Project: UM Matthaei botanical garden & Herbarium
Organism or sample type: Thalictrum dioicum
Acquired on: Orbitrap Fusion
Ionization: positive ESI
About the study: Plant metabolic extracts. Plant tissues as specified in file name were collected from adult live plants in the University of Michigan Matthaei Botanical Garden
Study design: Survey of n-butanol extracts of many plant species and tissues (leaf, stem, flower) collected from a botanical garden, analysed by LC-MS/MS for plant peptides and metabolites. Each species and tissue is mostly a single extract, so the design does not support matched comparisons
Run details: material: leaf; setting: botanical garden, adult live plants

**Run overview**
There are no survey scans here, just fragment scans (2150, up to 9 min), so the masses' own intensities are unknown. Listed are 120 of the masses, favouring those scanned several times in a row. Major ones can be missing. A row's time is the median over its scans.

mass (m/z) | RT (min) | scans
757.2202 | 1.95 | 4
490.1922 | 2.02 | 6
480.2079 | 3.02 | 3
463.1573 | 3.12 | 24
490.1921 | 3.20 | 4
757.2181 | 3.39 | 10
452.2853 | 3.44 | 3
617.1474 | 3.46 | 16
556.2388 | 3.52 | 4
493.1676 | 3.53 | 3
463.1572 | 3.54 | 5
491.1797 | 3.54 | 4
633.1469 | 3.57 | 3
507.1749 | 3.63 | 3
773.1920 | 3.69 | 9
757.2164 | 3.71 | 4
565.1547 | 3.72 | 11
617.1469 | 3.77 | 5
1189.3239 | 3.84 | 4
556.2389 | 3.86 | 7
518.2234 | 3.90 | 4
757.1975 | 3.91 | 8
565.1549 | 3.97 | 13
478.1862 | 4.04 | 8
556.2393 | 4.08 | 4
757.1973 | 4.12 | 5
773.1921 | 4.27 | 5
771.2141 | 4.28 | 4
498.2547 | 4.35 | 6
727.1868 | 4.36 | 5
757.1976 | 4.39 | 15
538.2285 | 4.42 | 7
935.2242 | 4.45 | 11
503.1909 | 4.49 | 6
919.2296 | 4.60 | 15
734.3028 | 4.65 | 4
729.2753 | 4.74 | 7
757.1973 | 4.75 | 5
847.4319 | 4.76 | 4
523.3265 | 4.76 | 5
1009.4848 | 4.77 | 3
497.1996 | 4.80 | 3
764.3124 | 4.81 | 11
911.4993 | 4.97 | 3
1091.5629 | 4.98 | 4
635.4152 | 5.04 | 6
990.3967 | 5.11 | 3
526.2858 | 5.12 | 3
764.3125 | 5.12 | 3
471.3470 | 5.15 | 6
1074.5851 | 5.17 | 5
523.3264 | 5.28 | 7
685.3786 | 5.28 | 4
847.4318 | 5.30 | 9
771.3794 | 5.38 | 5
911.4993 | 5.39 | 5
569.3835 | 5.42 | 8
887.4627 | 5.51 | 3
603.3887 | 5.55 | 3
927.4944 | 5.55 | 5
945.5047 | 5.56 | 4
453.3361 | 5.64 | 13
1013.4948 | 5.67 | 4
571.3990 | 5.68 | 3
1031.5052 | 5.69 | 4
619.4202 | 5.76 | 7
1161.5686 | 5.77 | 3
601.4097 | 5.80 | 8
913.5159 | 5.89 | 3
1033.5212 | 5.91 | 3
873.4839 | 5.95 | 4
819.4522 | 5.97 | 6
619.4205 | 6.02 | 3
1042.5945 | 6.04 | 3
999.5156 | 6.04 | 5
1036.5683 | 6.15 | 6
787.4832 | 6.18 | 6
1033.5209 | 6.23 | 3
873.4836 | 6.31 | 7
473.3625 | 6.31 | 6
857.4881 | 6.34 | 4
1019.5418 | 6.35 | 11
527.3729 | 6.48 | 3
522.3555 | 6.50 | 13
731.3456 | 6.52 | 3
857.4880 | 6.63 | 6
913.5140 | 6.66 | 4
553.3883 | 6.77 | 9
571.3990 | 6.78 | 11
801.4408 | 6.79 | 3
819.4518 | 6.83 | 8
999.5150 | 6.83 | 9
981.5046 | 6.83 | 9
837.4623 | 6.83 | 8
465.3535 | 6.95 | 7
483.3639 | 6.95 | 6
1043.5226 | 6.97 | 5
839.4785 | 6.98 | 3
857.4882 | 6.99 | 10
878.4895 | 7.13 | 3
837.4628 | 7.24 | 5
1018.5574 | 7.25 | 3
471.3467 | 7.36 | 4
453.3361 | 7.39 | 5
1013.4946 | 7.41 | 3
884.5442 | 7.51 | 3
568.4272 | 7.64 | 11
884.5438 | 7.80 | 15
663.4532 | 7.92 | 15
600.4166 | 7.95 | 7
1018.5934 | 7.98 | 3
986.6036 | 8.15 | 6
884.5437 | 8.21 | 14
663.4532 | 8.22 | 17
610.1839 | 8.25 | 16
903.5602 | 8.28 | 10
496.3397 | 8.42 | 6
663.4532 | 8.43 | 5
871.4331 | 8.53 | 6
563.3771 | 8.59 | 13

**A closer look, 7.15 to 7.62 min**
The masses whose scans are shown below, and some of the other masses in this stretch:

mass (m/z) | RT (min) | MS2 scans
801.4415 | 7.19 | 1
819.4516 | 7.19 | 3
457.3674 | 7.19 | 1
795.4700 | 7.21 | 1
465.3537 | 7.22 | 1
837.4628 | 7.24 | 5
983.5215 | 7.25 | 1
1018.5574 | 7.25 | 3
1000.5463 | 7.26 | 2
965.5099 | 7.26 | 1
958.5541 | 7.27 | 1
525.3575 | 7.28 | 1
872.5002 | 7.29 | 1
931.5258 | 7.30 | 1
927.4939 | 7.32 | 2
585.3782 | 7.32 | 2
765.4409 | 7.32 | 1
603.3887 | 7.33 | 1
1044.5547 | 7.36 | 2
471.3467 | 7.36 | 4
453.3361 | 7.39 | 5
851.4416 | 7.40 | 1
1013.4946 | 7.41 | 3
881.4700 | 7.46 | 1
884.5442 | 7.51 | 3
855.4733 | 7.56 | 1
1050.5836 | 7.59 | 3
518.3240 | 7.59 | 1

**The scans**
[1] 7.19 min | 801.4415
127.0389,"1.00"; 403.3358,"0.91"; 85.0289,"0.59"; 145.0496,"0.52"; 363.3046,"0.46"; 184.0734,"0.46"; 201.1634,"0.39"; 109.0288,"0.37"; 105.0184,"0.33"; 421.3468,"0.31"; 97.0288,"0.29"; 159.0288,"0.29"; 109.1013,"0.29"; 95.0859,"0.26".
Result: Fragments with one fitting formula: 109.1013 C8H13+, 109.0288 C6H5O2+, 105.0184 C3H5O4+, 97.0288 C5H5O2+, 95.0859 C7H11+, 85.0289 C4H5O2+.

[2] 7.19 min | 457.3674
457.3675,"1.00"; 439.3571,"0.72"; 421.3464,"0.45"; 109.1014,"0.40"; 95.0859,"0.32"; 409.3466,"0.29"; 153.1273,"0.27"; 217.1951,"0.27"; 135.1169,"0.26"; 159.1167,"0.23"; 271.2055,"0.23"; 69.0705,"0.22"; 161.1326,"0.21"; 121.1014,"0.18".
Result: Level 3: related to the [M+H-2H2O]+ ion of Protopanaxatriol, CC(C)=CCCC(C)(O)C1CCC2(C)C1C(O)CC1C3(C)CCC(O)C(C)(C)C3C(O)CC12C, with +O (+15.9949 Da). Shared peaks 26, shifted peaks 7. That gives C30H49O3+. The formula is firmer than the structure.
Annotated peaks:
  m/z 69.0705 C5H9+
  m/z 95.0859 C7H11+
  m/z 109.1014 C8H13+
  m/z 153.1273 C10H17O+
  m/z 217.1951 C16H25+
  m/z 271.2055 C19H27O+
  m/z 421.3464 C30H45O+
  m/z 439.3571 C30H47O2+
  m/z 457.3675 precursor

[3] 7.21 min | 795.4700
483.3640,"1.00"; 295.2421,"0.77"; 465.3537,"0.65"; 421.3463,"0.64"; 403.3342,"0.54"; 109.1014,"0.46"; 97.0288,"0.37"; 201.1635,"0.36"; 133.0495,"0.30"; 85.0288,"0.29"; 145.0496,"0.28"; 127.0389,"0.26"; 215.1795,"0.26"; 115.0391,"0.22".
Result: Fragments with one fitting formula: 115.0391 C5H7O3+, 109.1014 C8H13+, 97.0288 C5H5O2+, 85.0288 C4H5O2+.

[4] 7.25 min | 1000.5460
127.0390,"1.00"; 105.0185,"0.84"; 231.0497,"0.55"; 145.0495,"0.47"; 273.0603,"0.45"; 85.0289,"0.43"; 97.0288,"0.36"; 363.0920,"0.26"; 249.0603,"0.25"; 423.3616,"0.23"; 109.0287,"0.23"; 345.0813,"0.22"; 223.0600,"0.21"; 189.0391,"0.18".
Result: Likely formula C50H78O19 ([M+NH4]+, ion C50H82NO19+). Estimated probability 0.99. Class: Prenol lipids.
Annotated peaks:
  m/z 85.0289 C4H5O2+
  m/z 97.0288 C5H5O2+
  m/z 105.0185 C3H5O4+
  m/z 109.0287 C6H5O2+
  m/z 189.0391 C7H9O6+
  m/z 223.0600 C11H11O5+
  m/z 231.0497 C9H11O7+
  m/z 249.0603 C9H13O8+
  m/z 273.0603 C11H13O8+
  m/z 345.0813 C14H17O10+
  m/z 363.0920 C14H19O11+
  m/z 423.3616 C30H47O+

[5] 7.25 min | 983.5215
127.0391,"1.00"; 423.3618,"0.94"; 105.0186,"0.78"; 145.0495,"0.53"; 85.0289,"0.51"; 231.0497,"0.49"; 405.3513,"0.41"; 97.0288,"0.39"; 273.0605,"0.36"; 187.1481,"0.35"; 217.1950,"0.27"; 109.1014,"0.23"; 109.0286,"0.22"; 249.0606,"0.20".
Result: Appears at about the same time as scan 4, and the two masses fit one molecule, C50H78O19, as [M+NH4]+ there and [M+H]+ here. The ion is then C50H79O19+.
Annotated peaks:
  m/z 85.0289 C4H5O2+
  m/z 97.0288 C5H5O2+
  m/z 105.0186 C3H5O4+
  m/z 109.0286 C6H5O2+
  m/z 109.1014 C8H13+
  m/z 217.1950 C16H25+
  m/z 231.0497 C9H11O7+
  m/z 249.0606 C9H13O8+
  m/z 273.0605 C11H13O8+
  m/z 405.3513 C30H45+
  m/z 423.3618 C30H47O+

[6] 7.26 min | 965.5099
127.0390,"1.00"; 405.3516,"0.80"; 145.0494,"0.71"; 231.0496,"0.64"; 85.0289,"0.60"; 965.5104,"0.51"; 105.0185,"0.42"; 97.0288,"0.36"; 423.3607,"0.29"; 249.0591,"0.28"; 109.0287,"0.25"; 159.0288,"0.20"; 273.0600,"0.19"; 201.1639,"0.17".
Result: Appears at about the same time as scan 4, and together they fit one molecule, C50H78O19, as [M+NH4]+ there and [M+H-H2O]+ here. The ion is then C50H77O18+.
Annotated peaks:
  m/z 85.0289 C4H5O2+
  m/z 97.0288 C5H5O2+
  m/z 105.0185 C3H5O4+
  m/z 109.0287 C6H5O2+
  m/z 159.0288 C6H7O5+
  m/z 231.0496 C9H11O7+
  m/z 273.0600 C11H13O8+
  m/z 405.3516 C30H45+
  m/z 423.3607 C30H47O+
  m/z 965.5104 precursor

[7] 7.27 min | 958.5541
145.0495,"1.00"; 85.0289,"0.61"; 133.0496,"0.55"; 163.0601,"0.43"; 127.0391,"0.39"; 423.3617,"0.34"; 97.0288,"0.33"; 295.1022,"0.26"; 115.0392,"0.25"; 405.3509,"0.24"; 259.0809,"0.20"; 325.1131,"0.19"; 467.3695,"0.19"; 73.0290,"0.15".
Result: Fragments with one fitting formula: 133.0496 C5H9O4+, 115.0392 C5H7O3+, 97.0288 C5H5O2+, 85.0289 C4H5O2+, 73.0290 C3H5O2+.

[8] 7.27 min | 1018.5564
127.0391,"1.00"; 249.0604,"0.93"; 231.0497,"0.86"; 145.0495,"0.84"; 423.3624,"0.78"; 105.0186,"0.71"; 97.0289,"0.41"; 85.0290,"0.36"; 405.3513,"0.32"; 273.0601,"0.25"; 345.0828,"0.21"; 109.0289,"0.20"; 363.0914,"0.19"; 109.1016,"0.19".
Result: Likely formula C50H80O20 ([M+NH4]+, ion C50H84NO20+). Estimated probability 0.99. Class: Prenol lipids.
Annotated peaks:
  m/z 85.0290 C4H5O2+
  m/z 97.0289 C5H5O2+
  m/z 105.0186 C3H5O4+
  m/z 109.0289 C6H5O2+
  m/z 109.1016 C8H13+
  m/z 231.0497 C9H11O7+
  m/z 249.0604 C9H13O8+
  m/z 273.0601 C11H13O8+
  m/z 345.0828 C14H17O10+
  m/z 363.0914 C14H19O11+
  m/z 405.3513 C30H45+
  m/z 423.3624 C30H47O+

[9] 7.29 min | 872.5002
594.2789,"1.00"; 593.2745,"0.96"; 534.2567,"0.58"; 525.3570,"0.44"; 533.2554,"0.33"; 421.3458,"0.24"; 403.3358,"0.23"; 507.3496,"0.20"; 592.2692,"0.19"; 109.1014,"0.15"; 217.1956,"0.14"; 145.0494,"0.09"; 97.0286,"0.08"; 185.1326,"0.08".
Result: Tentative composition C44H74NO16+.

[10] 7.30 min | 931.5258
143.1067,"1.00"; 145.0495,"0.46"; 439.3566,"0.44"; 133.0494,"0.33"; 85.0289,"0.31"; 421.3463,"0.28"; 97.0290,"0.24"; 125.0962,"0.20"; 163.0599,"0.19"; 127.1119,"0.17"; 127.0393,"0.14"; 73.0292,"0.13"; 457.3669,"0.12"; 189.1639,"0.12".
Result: Likely formula C47H78O18 ([M+H]+, ion C47H79O18+). Estimated probability 0.94.
Annotated peaks:
  m/z 73.0292 C3H5O2+
  m/z 85.0289 C4H5O2+
  m/z 97.0290 C5H5O2+
  m/z 125.0962 C8H13O+
  m/z 127.1119 C8H15O+
  m/z 133.0494 C5H9O4+
  m/z 143.1067 C8H15O2+
  m/z 163.0599 C6H11O5+
  m/z 189.1639 C14H21+
  m/z 421.3463 C30H45O+
  m/z 439.3566 C30H47O2+
  m/z 457.3669 C30H49O3+

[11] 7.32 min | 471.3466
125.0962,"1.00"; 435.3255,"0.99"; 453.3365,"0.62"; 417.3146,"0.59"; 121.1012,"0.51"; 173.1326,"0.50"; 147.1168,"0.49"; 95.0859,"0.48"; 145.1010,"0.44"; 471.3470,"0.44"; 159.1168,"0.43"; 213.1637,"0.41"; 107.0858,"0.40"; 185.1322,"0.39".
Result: Ion formula C30H47O4+; adduct and structure open. Estimated probability 1.00.
Annotated peaks:
  m/z 95.0859 C7H11+
  m/z 107.0858 C8H11+
  m/z 125.0962 C8H13O+
  m/z 185.1322 C14H17+
  m/z 213.1637 C16H21+
  m/z 417.3146 C30H41O+
  m/z 435.3255 C30H43O2+
  m/z 453.3365 C30H45O3+
  m/z 471.3470 precursor

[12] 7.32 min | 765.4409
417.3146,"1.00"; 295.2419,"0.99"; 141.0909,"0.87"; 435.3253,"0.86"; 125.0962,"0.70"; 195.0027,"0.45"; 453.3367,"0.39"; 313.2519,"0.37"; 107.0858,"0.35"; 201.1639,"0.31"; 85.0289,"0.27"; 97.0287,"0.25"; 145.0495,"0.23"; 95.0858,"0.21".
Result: Ion formula C41H65O13+; adduct and structure open. Estimated probability 0.94.
Annotated peaks:
  m/z 85.0289 C4H5O2+
  m/z 95.0858 C7H11+
  m/z 97.0287 C5H5O2+
  m/z 107.0858 C8H11+
  m/z 125.0962 C8H13O+
  m/z 141.0909 C8H13O2+
  m/z 295.2419 C22H31+
  m/z 313.2519 C22H33O+
  m/z 417.3146 C30H41O+
  m/z 435.3253 C30H43O2+
  m/z 453.3367 C30H45O3+

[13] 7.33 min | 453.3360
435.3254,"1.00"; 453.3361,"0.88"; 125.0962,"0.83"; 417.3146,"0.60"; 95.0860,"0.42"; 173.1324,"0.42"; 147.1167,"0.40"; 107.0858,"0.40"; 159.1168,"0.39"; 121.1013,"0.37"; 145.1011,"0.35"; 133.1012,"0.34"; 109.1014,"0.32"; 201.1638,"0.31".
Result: Ion formula C30H45O3+; adduct and structure open. Estimated probability 0.99.
Annotated peaks:
  m/z 95.0860 C7H11+
  m/z 107.0858 C8H11+
  m/z 109.1014 C8H13+
  m/z 125.0962 C8H13O+
  m/z 417.3146 C30H41O+
  m/z 435.3254 C30H43O2+
  m/z 453.3361 precursor

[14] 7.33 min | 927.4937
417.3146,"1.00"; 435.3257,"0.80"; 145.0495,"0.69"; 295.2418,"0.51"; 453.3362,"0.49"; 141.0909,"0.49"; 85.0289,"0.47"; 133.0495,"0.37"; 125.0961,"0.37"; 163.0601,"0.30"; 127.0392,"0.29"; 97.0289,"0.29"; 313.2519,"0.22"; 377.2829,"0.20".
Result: Tentative composition C47H75O18+. Estimated probability 0.84.
Annotated peaks:
  m/z 85.0289 C4H5O2+
  m/z 97.0289 C5H5O2+
  m/z 125.0961 C8H13O+
  m/z 133.0495 C5H9O4+
  m/z 141.0909 C8H13O2+
  m/z 163.0601 C6H11O5+
  m/z 295.2418 C22H31+
  m/z 313.2519 C22H33O+
  m/z 377.2829 C27H37O+
  m/z 417.3146 C30H41O+
  m/z 435.3257 C30H43O2+
  m/z 453.3362 C30H45O3+

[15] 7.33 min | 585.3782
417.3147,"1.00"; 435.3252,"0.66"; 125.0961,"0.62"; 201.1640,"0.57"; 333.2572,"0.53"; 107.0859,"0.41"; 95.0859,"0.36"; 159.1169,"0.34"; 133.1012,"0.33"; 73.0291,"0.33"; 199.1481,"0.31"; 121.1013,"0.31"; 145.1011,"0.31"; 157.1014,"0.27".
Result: Ion formula C35H53O7+; adduct and structure open. Estimated probability 1.00.
Annotated peaks:
  m/z 73.0291 C3H5O2+
  m/z 95.0859 C7H11+
  m/z 107.0859 C8H11+
  m/z 125.0961 C8H13O+
  m/z 157.1014 C12H13+
  m/z 199.1481 C15H19+
  m/z 333.2572 C25H33+
  m/z 417.3147 C30H41O+
  m/z 435.3252 C30H43O2+

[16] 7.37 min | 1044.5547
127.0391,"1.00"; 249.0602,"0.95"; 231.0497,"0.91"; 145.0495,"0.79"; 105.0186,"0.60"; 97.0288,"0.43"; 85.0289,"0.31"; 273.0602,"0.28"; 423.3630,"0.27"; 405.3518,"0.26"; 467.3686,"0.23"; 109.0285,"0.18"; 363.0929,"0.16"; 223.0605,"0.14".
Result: Fragments with one fitting formula: 109.0285 C6H5O2+, 105.0186 C3H5O4+, 97.0288 C5H5O2+, 85.0289 C4H5O2+.

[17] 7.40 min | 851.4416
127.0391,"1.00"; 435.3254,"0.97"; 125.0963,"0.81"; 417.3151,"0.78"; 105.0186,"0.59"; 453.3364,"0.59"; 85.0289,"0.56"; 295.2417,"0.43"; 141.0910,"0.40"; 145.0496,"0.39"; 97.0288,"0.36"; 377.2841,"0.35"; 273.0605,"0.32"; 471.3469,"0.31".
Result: Ion formula C44H67O16+; adduct and structure open. Estimated probability 0.91.
Annotated peaks:
  m/z 85.0289 C4H5O2+
  m/z 97.0288 C5H5O2+
  m/z 105.0186 C3H5O4+
  m/z 125.0963 C8H13O+
  m/z 141.0910 C8H13O2+
  m/z 273.0605 C11H13O8+
  m/z 295.2417 C22H31+
  m/z 377.2841 C27H37O+
  m/z 417.3151 C30H41O+
  m/z 435.3254 C30H43O2+
  m/z 453.3364 C30H45O3+
  m/z 471.3469 C30H47O4+

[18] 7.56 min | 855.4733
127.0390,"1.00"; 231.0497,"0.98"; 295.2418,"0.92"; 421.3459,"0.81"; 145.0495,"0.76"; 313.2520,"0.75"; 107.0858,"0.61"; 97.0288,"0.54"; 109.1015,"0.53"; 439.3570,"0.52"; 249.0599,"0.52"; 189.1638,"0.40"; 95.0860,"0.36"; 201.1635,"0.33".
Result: Ion formula C44H71O16+; adduct and structure open. Estimated probability 0.98.
Annotated peaks:
  m/z 95.0860 C7H11+
  m/z 97.0288 C5H5O2+
  m/z 107.0858 C8H11+
  m/z 109.1015 C8H13+
  m/z 189.1638 C14H21+
  m/z 231.0497 C9H11O7+
  m/z 249.0599 C9H13O8+
  m/z 295.2418 C22H31+
  m/z 313.2520 C22H33O+
  m/z 421.3459 C30H45O+
  m/z 439.3570 C30H47O2+

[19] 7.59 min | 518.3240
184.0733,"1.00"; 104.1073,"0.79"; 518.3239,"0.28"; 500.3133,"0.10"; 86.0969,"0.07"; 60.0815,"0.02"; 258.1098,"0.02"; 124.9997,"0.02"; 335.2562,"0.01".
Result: Fragments are those of a lysophosphatidylcholine. Mass fits LPC 18:3, C26H48NO7P, as [M+H]+.
Annotated peaks:
  m/z 86.0969 C5H12N+
  m/z 104.1073 C5H14NO+
  m/z 184.0733 C5H15NO4P+
  m/z 500.3133 C26H47NO6P+
  m/z 518.3239 precursor

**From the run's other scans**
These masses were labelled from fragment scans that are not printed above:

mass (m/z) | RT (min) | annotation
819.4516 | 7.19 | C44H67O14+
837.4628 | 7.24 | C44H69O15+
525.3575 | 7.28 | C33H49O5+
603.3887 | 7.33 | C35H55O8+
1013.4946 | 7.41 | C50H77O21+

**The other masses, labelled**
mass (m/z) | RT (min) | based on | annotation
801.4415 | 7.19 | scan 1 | unassigned
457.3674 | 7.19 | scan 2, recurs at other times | C30H49O3+ (perhaps background, or a peak's tail)
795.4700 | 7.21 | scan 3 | unassigned
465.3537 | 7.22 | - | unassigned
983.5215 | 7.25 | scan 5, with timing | probably [M+H-H2O]+ of the molecule that gives 1018.5574 (C50H80O20)
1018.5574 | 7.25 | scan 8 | probably C50H80O20 [M+NH4]+
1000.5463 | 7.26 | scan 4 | probably C50H78O19 [M+NH4]+
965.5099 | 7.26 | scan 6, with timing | probably [M+H-2H2O]+ of the molecule that gives 1018.5574 (C50H80O20)
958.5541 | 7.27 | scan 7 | unassigned
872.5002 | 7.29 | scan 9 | tentatively C44H74NO16+
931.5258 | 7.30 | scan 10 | probably C47H78O18 [M+H]+
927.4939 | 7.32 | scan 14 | tentatively C47H75O18+
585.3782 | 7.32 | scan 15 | C35H53O7+
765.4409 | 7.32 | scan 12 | C41H65O13+
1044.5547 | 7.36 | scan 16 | unassigned
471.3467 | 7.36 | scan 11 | C30H47O4+
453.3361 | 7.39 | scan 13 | C30H45O3+
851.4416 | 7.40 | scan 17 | C44H67O16+
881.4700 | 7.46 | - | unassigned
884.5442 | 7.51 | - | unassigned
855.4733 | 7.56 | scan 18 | C44H71O16+
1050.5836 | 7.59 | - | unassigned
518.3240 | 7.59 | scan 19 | LPC 18:3, C26H48NO7P [M+H]+

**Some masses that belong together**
- At 7.25 min, 3 masses probably come from one molecule, C50H80O20: 1018.5574 [M+NH4]+, 983.5215 [M+H-H2O]+ and 965.5099 [M+H-2H2O]+.